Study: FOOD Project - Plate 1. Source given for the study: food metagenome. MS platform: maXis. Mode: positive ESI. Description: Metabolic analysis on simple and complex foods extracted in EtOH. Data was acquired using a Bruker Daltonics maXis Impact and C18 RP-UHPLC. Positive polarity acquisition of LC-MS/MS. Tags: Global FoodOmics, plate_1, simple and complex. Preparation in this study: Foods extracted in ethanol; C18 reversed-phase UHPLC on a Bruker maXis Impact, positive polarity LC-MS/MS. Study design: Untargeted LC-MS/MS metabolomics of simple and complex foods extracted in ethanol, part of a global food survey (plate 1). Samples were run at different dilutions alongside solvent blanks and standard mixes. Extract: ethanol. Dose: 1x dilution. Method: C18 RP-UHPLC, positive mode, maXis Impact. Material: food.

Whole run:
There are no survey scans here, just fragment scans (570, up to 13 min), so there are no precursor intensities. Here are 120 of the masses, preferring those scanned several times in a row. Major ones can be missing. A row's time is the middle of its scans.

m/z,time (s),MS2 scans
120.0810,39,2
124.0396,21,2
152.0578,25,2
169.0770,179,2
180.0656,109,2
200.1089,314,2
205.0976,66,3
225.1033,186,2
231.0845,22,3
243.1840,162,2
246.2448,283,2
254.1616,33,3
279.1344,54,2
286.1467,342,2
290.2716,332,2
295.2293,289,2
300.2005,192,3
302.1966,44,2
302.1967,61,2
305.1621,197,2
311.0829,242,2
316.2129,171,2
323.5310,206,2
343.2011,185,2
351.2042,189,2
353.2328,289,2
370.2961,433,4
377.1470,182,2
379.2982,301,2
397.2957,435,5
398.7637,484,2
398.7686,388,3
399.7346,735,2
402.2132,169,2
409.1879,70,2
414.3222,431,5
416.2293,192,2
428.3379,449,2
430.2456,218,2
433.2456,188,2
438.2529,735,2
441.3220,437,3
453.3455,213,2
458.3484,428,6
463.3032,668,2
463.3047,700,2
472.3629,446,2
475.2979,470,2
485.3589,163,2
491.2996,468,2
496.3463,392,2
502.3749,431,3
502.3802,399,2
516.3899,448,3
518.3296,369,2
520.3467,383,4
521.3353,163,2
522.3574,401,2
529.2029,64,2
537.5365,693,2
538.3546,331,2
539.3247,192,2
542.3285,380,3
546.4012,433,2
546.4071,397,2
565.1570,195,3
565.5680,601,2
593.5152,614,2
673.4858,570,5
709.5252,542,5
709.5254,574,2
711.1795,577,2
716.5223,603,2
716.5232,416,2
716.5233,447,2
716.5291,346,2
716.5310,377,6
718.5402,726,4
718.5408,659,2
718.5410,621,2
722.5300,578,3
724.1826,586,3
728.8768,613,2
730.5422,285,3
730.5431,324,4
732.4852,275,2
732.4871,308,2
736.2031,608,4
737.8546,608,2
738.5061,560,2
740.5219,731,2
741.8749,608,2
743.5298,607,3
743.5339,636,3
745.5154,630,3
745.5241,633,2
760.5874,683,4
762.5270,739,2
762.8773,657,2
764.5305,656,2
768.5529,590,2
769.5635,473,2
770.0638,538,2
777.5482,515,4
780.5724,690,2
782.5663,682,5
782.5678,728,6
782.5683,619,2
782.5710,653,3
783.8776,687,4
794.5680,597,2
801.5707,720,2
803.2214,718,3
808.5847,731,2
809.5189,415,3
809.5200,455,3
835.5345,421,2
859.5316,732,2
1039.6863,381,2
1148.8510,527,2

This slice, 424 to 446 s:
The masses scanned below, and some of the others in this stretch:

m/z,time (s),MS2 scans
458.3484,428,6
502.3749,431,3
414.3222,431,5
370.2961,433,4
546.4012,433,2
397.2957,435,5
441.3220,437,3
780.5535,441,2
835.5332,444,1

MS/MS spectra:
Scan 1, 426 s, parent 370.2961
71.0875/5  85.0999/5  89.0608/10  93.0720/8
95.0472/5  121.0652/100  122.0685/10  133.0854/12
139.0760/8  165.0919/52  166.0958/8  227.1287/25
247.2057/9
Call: Ion C21H40NO4+, likely [M+NH4]+ of C21H36O4; structure open. Confidence 0.97.
Peak formulas, by exact mass: 227.1287 C12H19O4+ | 165.0919 C10H13O2+ | 139.0760 C8H11O2+ | 121.0652 C8H9O+
Structure candidates for C21H36O4 [M+NH4]+, most likely first: CCCCCCC(C)(C)c1ccc(OCCOCCOCCO)cc1 (29%) | none of these (71%)

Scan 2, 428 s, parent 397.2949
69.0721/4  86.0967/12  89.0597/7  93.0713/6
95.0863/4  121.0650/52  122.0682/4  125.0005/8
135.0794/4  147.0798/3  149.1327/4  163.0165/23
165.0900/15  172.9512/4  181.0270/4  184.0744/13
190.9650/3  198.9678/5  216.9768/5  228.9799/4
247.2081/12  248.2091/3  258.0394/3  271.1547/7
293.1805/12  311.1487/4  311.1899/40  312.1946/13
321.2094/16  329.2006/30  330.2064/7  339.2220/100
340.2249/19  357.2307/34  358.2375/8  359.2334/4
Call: Small ions: 89.0597 C4H9O2+, 86.0967 C5H12N+.

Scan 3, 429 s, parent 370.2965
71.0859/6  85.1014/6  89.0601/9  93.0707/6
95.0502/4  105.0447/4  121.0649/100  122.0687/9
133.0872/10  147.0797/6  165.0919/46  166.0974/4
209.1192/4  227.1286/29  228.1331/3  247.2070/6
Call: Ion C21H40NO4+, likely [M+NH4]+ of C21H36O4; structure open. Confidence 0.97.
Peak formulas, by exact mass: 227.1286 C12H19O4+ | 165.0919 C10H13O2+ | 147.0797 C10H11O+ | 121.0649 C8H9O+ | 95.0502 C6H7O+ | 93.0707 C7H9+ | 85.1014 C6H13+ | 71.0859 C5H11+
Structure candidates for C21H36O4 [M+NH4]+, most likely first: CCCCCCC(C)(C)c1ccc(OCCOCCOCCO)cc1 (29%) | none of these (71%)

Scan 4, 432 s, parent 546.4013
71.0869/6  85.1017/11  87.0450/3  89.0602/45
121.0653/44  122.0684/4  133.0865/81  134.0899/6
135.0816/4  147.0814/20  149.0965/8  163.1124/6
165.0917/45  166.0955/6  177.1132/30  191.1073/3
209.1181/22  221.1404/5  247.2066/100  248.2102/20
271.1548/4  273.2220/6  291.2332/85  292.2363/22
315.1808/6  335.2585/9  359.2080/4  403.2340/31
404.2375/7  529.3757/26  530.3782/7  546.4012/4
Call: [M+NH4]+ of C29H52O8; a weak lead is CCCCCCCCCc1ccc(OCCOCCOCCOCCOCCOCCOCCO)cc1 or something close to it. Confidence 0.52. Class: Benzene and substituted derivatives.
Peak formulas, by exact mass: 546.4012 C29H56NO8+ precursor | 529.3757 C29H53O8+ | 403.2340 C20H35O8+ | 359.2080 C18H31O7+ | 315.1808 C16H27O6+ | 291.2332 C19H31O2+ | 273.2220 C19H29O+ | 247.2066 C17H27O+ | 209.1181 C12H17O3+ | 165.0917 C10H13O2+ | 163.1124 C11H15O+ | 149.0965 C10H13O+ | 147.0814 C10H11O+ | 121.0653 C8H9O+ | 85.1017 C6H13+
Structure candidates for C29H52O8 [M+NH4]+, most likely first: CCCCCCCCCc1ccc(OCCOCCOCCOCCOCCOCCOCCO)cc1 (22%) | CCCCCCC(C)(C)c1ccc(OCCOCCOCCOCCOCCOCCOCCO)cc1 (18%) | none of these (60%)

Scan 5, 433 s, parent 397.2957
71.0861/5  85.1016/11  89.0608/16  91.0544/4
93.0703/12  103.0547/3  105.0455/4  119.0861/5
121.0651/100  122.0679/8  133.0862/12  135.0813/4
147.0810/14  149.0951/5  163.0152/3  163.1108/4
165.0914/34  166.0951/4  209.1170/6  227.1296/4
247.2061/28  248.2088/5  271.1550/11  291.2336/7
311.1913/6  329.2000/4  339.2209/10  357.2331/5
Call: Ion C23H41O5+, likely [M+H]+ of C23H40O5; structure open. Confidence 0.96.
Peak formulas, by exact mass: 291.2336 C19H31O2+ | 271.1550 C14H23O5+ | 247.2061 C17H27O+ | 209.1170 C12H17O3+ | 165.0914 C10H13O2+ | 147.0810 C10H11O+ | 121.0651 C8H9O+ | 119.0861 C9H11+ | 93.0703 C7H9+ | 91.0544 C7H7+ | 85.1016 C6H13+ | 71.0861 C5H11+
Structure candidates for C23H40O5 [M+H]+, most likely first: CCCCCCC(C)(C)c1ccc(OCCOCCOCCOCCO)cc1 (25%) | nonoxynol 4, CCCCCCCCCc1ccc(OCCOCCOCCOCCO)cc1 (19%) | none of these (56%)

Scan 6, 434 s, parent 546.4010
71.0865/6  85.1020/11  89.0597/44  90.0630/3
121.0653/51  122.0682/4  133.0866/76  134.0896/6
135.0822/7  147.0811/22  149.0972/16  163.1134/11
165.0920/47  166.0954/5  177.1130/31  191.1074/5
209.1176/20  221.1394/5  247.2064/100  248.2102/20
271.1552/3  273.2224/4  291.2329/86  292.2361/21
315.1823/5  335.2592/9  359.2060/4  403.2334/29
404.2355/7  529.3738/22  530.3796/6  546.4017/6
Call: [M+NH4]+ of C29H52O8; a weak lead is CCCCCCCCCc1ccc(OCCOCCOCCOCCOCCOCCOCCO)cc1 or something close to it. Confidence 0.52. Class: Benzene and substituted derivatives.
Peak formulas, by exact mass: 546.4017 C29H56NO8+ precursor | 529.3738 C29H53O8+ | 403.2334 C20H35O8+ | 359.2060 C18H31O7+ | 315.1823 C16H27O6+ | 291.2329 C19H31O2+ | 273.2224 C19H29O+ | 247.2064 C17H27O+ | 209.1176 C12H17O3+ | 191.1074 C12H15O2+ | 165.0920 C10H13O2+ | 149.0972 C10H13O+ | 147.0811 C10H11O+ | 121.0653 C8H9O+ | 85.1020 C6H13+ | 71.0865 C5H11+
Structure candidates for C29H52O8 [M+NH4]+, most likely first: CCCCCCCCCc1ccc(OCCOCCOCCOCCOCCOCCOCCO)cc1 (22%) | CCCCCCC(C)(C)c1ccc(OCCOCCOCCOCCOCCOCCOCCO)cc1 (18%) | none of these (60%)

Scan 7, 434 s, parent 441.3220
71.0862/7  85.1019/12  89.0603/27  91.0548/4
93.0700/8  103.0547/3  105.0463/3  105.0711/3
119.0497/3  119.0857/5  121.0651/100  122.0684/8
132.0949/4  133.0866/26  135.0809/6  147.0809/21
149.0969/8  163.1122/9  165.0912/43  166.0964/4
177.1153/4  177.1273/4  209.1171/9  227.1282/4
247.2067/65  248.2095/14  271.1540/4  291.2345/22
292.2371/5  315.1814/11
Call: [M+H]+ of C25H44O6; a weak lead is CCCCCCCCCc1ccc(OCCOCCOCCOCCOCCO)cc1 or something close to it. Confidence 0.52. Class: Phenol ethers.
Peak formulas, by exact mass: 315.1814 C16H27O6+ | 291.2345 C19H31O2+ | 247.2067 C17H27O+ | 209.1171 C12H17O3+ | 177.1273 C12H17O+ | 165.0912 C10H13O2+ | 163.1122 C11H15O+ | 149.0969 C10H13O+ | 147.0809 C10H11O+ | 135.0809 C9H11O+ | 121.0651 C8H9O+ | 119.0857 C9H11+ | 93.0700 C7H9+ | 91.0548 C7H7+ | 85.1019 C6H13+ | 71.0862 C5H11+
Structure candidates for C25H44O6 [M+H]+, most likely first: CCCCCCCCCc1ccc(OCCOCCOCCOCCOCCO)cc1 (21%) | CCCCCCC(C)(C)c1ccc(OCCOCCOCCOCCOCCO)cc1 (9%) | CCC(C)CCC(CC)c1ccc(OCCOCCOCCOCCOCCO)cc1 (4%) | none of these (66%)

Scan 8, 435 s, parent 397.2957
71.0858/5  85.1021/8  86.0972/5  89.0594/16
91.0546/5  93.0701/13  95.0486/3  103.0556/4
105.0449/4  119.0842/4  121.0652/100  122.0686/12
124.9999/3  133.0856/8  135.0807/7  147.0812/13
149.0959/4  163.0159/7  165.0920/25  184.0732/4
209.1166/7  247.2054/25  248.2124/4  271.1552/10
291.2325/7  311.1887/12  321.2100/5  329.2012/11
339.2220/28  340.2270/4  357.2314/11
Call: Ion C23H41O5+, likely [M+H]+ of C23H40O5; structure open. Confidence 0.94.
Peak formulas, by exact mass: 291.2325 C19H31O2+ | 271.1552 C14H23O5+ | 247.2054 C17H27O+ | 209.1166 C12H17O3+ | 165.0920 C10H13O2+ | 149.0959 C10H13O+ | 147.0812 C10H11O+ | 135.0807 C9H11O+ | 121.0652 C8H9O+ | 103.0556 C8H7+ | 93.0701 C7H9+ | 91.0546 C7H7+ | 85.1021 C6H13+ | 71.0858 C5H11+
Structure candidates for C23H40O5 [M+H]+, most likely first: CCCCCCC(C)(C)c1ccc(OCCOCCOCCOCCO)cc1 (25%) | nonoxynol 4, CCCCCCCCCc1ccc(OCCOCCOCCOCCO)cc1 (19%) | none of these (56%)

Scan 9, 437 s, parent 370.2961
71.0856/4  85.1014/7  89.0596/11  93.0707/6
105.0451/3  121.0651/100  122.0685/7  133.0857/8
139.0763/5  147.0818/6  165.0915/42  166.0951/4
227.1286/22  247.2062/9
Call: Ion C21H40NO4+, likely [M+NH4]+ of C21H36O4; structure open. Confidence 0.97.
Peak formulas, by exact mass: 227.1286 C12H19O4+ | 165.0915 C10H13O2+ | 147.0818 C10H11O+ | 139.0763 C8H11O2+ | 121.0651 C8H9O+ | 93.0707 C7H9+ | 85.1014 C6H13+
Structure candidates for C21H36O4 [M+NH4]+, most likely first: CCCCCCC(C)(C)c1ccc(OCCOCCOCCO)cc1 (29%) | none of these (71%)

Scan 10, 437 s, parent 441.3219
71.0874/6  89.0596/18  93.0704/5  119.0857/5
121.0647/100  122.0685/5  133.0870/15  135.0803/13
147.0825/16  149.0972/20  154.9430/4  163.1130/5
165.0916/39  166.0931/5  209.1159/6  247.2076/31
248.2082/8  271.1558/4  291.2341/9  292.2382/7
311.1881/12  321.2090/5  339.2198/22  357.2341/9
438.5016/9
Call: [M+H]+ of C25H44O6; a weak lead is CCCCCCCCCc1ccc(OCCOCCOCCOCCOCCO)cc1 or something close to it. Confidence 0.52. Class: Phenol ethers.
Peak formulas, by exact mass: 339.2198 C19H31O5+ | 311.1881 C17H27O5+ | 291.2341 C19H31O2+ | 271.1558 C14H23O5+ | 247.2076 C17H27O+ | 165.0916 C10H13O2+ | 163.1130 C11H15O+ | 149.0972 C10H13O+ | 135.0803 C9H11O+ | 121.0647 C8H9O+ | 119.0857 C9H11+ | 93.0704 C7H9+
Structure candidates for C25H44O6 [M+H]+, most likely first: CCCCCCCCCc1ccc(OCCOCCOCCOCCOCCO)cc1 (21%) | CCCCCCC(C)(C)c1ccc(OCCOCCOCCOCCOCCO)cc1 (9%) | CCC(C)CCC(CC)c1ccc(OCCOCCOCCOCCOCCO)cc1 (4%) | none of these (66%)

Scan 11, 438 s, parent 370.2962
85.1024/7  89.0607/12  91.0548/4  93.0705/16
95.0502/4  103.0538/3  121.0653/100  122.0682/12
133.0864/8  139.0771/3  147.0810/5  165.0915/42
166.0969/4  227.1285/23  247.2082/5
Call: Ion C21H40NO4+, likely [M+NH4]+ of C21H36O4; structure open. Confidence 0.96. Class: Phenol ethers.
Peak formulas, by exact mass: 227.1285 C12H19O4+ | 165.0915 C10H13O2+ | 147.0810 C10H11O+ | 121.0653 C8H9O+ | 93.0705 C7H9+ | 85.1024 C6H13+
Structure candidates for C21H36O4 [M+NH4]+, most likely first: CCCCCCC(C)(C)c1ccc(OCCOCCOCCO)cc1 (29%) | none of these (71%)

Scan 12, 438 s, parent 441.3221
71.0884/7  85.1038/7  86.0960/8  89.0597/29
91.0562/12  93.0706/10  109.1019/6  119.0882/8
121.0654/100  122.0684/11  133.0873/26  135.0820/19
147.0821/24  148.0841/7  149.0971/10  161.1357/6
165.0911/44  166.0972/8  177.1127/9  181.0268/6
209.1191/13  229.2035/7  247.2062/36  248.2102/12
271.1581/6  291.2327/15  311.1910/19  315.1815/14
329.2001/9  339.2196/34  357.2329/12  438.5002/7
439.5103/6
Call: [M+H]+ of C25H44O6; a weak lead is CCCCCCCCCc1ccc(OCCOCCOCCOCCOCCO)cc1 or something close to it. Confidence 0.52.
Peak formulas, by exact mass: 339.2196 C19H31O5+ | 315.1815 C16H27O6+ | 291.2327 C19H31O2+ | 247.2062 C17H27O+ | 209.1191 C12H17O3+ | 165.0911 C10H13O2+ | 149.0971 C10H13O+ | 121.0654 C8H9O+ | 109.1019 C8H13+ | 93.0706 C7H9+
Structure candidates for C25H44O6 [M+H]+, most likely first: CCCCCCCCCc1ccc(OCCOCCOCCOCCOCCO)cc1 (21%) | CCCCCCC(C)(C)c1ccc(OCCOCCOCCOCCOCCO)cc1 (9%) | CCC(C)CCC(CC)c1ccc(OCCOCCOCCOCCOCCO)cc1 (4%) | none of these (66%)

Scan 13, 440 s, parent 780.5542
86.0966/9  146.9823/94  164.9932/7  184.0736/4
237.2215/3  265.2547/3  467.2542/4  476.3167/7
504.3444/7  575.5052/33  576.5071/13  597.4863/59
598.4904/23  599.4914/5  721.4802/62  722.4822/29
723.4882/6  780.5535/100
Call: Ion C42H80NNaO8P+, likely [M+Na]+ of C42H80NO8P; structure open. Confidence 0.74. Class: Glycerophospholipids.
Peak formulas, by exact mass: 780.5535 C42H80NNaO8P+ precursor | 721.4802 C39H71NaO8P+ | 476.3167 C24H47NO6P+ | 467.2542 C23H41NaO6P+ | 164.9932 C2H7NaO5P+ | 146.9823 C2H5NaO4P+ | 86.0966 C5H12N+

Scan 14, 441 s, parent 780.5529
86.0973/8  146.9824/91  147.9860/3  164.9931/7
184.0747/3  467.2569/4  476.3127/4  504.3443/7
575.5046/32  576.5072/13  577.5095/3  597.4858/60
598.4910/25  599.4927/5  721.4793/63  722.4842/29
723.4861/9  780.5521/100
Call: Ion C42H80NNaO8P+, likely [M+Na]+ of C42H80NO8P; structure open. Confidence 0.74.
Peak formulas, by exact mass: 780.5521 C42H80NNaO8P+ precursor | 721.4793 C39H71NaO8P+ | 164.9931 C2H7NaO5P+ | 146.9824 C2H5NaO4P+ | 86.0973 C5H12N+

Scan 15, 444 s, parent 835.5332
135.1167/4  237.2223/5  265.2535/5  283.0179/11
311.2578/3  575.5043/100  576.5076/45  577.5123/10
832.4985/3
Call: Ion C43H80O13P+, likely [M+H]+ of C43H79O13P; structure open. Confidence 0.90.
Peak formulas, by exact mass: 575.5043 C37H67O4+ | 283.0179 C15H8O4P+ | 265.2535 C18H33O+ | 237.2223 C16H29O+

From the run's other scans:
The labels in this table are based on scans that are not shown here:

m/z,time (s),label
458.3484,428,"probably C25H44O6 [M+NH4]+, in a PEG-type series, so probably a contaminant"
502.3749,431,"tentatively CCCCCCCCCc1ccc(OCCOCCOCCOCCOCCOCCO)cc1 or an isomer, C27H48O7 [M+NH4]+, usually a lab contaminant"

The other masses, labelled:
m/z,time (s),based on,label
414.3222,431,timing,probably [M+NH4]+ of the molecule that gives 397.2957 (C23H40O5)
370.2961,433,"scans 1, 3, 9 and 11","probably C21H36O4 [M+NH4]+, in a PEG-type series, so probably a contaminant"
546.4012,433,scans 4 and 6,"tentatively CCCCCCCCCc1ccc(OCCOCCOCCOCCOCCOCCOCCO)cc1 or an isomer, C29H52O8 [M+NH4]+, usually a lab contaminant"
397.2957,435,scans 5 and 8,probably C23H40O5 [M+H]+
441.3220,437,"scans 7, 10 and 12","tentatively CCCCCCCCCc1ccc(OCCOCCOCCOCCOCCO)cc1 or an isomer, C25H44O6 [M+H]+, usually a lab contaminant"
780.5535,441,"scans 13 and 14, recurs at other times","probably C42H80NO8P [M+Na]+ (perhaps background, or a peak's tail)"
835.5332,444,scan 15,probably C43H79O13P [M+H]+

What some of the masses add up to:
- At 435 s, 2 masses probably come from one molecule, C23H40O5: 397.2957 [M+H]+ and 414.3222 [M+NH4]+.